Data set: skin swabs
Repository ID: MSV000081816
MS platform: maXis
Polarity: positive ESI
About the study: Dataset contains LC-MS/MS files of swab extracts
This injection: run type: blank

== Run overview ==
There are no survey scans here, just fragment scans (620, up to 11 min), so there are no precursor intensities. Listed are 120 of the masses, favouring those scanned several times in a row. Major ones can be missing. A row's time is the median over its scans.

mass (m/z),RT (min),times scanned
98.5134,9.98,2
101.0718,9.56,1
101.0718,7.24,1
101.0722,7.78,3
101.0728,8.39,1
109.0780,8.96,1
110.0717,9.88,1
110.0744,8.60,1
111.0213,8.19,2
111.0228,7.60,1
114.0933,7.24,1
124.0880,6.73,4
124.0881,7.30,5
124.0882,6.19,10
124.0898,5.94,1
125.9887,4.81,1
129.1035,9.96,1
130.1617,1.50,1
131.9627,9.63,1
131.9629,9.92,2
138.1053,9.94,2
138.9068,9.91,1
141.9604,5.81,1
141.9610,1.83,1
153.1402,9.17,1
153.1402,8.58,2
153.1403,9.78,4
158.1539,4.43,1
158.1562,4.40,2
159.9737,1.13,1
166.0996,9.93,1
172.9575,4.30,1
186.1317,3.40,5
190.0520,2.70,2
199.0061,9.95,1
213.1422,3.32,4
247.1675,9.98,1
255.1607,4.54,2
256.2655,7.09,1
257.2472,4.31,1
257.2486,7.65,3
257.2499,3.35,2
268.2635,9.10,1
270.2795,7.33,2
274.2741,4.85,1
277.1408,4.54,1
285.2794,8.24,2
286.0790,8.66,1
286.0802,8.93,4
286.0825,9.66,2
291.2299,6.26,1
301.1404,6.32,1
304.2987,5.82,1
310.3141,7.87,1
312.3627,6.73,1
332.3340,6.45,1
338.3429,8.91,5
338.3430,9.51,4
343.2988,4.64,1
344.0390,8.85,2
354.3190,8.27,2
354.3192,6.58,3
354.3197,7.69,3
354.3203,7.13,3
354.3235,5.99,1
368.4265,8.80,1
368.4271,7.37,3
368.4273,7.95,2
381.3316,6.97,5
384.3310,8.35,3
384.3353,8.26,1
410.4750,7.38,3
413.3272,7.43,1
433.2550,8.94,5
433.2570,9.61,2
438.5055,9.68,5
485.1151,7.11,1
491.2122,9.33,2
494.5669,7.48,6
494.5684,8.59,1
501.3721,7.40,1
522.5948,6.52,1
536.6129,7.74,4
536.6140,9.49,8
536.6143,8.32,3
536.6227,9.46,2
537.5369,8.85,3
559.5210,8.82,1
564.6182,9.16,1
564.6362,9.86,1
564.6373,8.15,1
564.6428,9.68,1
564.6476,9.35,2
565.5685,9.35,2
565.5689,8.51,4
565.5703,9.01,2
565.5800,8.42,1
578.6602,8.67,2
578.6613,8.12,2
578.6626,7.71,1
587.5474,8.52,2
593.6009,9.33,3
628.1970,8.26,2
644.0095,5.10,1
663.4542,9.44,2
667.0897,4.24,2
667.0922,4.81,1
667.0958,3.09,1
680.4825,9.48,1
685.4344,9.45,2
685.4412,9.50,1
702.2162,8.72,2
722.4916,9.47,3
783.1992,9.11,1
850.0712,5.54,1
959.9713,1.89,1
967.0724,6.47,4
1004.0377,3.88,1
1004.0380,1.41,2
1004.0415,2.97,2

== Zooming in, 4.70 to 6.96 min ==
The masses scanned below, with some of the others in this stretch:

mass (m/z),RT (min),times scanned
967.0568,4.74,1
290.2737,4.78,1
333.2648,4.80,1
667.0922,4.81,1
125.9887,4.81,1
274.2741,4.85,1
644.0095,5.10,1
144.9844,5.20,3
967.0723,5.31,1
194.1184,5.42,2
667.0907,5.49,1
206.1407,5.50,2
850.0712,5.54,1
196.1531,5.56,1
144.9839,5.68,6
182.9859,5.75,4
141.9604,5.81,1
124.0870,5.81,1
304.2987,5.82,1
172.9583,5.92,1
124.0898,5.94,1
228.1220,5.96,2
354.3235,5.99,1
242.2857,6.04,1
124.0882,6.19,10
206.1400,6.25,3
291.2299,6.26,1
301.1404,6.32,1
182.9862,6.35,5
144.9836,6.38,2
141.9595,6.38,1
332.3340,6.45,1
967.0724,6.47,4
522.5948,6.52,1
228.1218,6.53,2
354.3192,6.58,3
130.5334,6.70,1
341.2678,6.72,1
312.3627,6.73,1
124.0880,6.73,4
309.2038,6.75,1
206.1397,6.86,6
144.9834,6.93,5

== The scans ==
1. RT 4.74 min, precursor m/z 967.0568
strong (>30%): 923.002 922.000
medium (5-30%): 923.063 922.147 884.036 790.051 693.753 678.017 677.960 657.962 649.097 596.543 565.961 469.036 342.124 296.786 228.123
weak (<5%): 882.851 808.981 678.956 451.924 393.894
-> Mass differences fit CO2 to 923.063, C2H7N to 922.000.

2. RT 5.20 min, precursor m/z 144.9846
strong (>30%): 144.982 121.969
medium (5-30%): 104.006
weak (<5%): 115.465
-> Ion formula probably C5H2N2NaS+. This scan alone may not settle the call.

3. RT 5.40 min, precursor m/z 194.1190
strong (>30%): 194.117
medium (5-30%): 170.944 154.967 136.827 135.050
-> Ion formula probably C11H16NO2+. This scan alone may not settle the call.

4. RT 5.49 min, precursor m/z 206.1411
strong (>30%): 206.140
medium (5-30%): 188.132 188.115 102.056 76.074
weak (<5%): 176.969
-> Composition C9H20NO4+; not identified further. This scan alone may not settle the call.

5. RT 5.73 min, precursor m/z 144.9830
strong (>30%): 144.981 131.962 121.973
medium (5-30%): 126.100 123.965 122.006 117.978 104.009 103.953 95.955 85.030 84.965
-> Ion formula probably C5H2N2NaS+. Some main peaks are unassigned, so the spectrum may be mixed.

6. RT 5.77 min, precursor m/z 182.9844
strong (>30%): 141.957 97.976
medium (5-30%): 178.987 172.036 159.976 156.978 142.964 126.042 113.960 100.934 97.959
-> Reads as inorganic or metal-containing ion. This scan alone may not settle the call.

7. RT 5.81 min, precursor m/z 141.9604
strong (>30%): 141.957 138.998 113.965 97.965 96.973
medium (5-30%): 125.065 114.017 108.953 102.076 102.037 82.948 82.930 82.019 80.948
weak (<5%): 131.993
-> Mass differences fit CO to 113.965.

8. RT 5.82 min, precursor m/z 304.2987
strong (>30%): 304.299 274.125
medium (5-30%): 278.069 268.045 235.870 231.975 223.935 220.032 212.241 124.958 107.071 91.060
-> Composition C21H38N+; not identified further. This scan alone may not settle the call. Some main peaks are unassigned, so the spectrum may be mixed.

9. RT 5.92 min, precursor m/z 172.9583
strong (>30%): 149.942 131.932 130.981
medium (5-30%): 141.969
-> Reads as inorganic or metal-containing ion. This scan alone may not settle the call.

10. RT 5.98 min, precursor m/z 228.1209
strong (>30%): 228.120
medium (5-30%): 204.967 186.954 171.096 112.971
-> Ion formula probably C9H19NNaO4+. This ion alone may not settle the call.

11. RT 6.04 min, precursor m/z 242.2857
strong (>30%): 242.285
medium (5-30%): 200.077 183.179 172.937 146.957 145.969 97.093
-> Ion formula probably C16H36N+. This scan alone may not settle the call.

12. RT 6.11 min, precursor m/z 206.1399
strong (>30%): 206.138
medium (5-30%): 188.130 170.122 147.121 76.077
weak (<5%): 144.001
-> Composition C9H20NO4+; not identified further.

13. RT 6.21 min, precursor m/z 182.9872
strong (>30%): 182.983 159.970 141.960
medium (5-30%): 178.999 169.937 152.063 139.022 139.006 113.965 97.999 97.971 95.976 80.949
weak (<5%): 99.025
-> Reads as inorganic or metal-containing ion.

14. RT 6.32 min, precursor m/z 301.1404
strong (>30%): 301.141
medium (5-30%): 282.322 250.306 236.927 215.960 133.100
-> Composition C16H22NaO4+; not identified further. This ion alone may not settle the call.

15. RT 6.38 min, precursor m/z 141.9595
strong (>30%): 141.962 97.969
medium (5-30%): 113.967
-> Reads as inorganic or metal-containing ion.

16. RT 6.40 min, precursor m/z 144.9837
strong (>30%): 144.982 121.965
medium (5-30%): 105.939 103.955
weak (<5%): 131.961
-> Reads as chromium adduct ion (CrC2H7NO3+). This scan alone may not settle the call.

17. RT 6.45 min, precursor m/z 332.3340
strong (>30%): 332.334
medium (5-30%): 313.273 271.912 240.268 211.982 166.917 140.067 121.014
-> Ion formula probably C23H42N+. This scan alone may not settle the call.

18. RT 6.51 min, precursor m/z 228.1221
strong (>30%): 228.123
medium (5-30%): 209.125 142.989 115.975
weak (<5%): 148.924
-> Ion formula probably C9H19NNaO4+. This ion alone may not settle the call.

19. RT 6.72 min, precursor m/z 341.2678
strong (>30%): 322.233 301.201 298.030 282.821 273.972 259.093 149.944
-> Ion formula probably C18H38NaO4+. This ion alone may not settle the call.

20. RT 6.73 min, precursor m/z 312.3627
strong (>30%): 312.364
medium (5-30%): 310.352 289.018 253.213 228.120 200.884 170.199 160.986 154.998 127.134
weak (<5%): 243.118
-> Ion formula probably C21H46N+. This scan alone may not settle the call.

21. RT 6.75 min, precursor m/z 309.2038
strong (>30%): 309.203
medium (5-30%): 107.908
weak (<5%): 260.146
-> Ion formula probably C16H30NaO4+. This ion alone may not settle the call.

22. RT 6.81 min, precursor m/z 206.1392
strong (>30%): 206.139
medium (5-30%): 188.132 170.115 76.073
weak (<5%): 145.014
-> Composition C9H20NO4+; not identified further. This scan alone may not settle the call.

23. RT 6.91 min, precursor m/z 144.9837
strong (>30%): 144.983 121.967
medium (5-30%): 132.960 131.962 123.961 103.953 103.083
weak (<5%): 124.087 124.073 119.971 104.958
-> Ion formula probably C5H2N2NaS+. This scan alone may not settle the call.

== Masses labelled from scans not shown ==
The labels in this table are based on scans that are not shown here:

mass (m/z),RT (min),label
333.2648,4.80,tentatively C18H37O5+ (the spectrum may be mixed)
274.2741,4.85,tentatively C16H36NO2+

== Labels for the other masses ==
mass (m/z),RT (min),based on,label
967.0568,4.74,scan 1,unknown
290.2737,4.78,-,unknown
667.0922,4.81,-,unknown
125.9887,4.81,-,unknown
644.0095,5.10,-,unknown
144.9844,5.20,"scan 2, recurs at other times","tentatively C5H2N2NaS+ (perhaps background, or a peak's tail)"
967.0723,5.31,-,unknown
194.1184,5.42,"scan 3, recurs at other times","tentatively C11H16NO2+ (perhaps background, or a peak's tail)"
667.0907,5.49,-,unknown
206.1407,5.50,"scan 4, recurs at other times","probably C9H20NO4+ (perhaps background, or a peak's tail)"
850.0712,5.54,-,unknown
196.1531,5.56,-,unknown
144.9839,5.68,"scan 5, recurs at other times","tentatively C5H2N2NaS+ (the spectrum may be mixed) (perhaps background, or a peak's tail)"
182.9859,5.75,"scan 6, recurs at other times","probably an inorganic or metal-containing ion (perhaps background, or a peak's tail)"
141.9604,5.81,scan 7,unknown
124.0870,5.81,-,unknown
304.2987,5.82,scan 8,probably C21H38N+ (the spectrum may be mixed)
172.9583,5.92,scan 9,probably an inorganic or metal-containing ion
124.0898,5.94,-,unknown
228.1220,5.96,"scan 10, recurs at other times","tentatively C9H19NNaO4+ (perhaps background, or a peak's tail)"
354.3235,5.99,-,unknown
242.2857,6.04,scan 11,tentatively C16H36N+
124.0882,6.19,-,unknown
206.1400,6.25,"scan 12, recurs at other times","probably C9H20NO4+ (perhaps background, or a peak's tail)"
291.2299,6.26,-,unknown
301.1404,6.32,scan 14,probably C16H22NaO4+
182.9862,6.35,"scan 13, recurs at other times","probably an inorganic or metal-containing ion (perhaps background, or a peak's tail)"
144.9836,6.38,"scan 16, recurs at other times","probably a chromium adduct ion (perhaps background, or a peak's tail)"
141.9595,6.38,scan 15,probably an inorganic or metal-containing ion
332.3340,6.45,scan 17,tentatively C23H42N+
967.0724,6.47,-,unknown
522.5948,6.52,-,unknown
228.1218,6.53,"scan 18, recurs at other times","tentatively C9H19NNaO4+ (perhaps background, or a peak's tail)"
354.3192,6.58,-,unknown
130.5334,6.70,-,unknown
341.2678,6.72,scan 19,tentatively C18H38NaO4+
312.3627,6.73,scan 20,tentatively C21H46N+
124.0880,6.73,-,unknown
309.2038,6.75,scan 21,tentatively C16H30NaO4+
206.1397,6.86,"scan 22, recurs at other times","probably C9H20NO4+ (perhaps background, or a peak's tail)"
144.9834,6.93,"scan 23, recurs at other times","tentatively C5H2N2NaS+ (perhaps background, or a peak's tail)"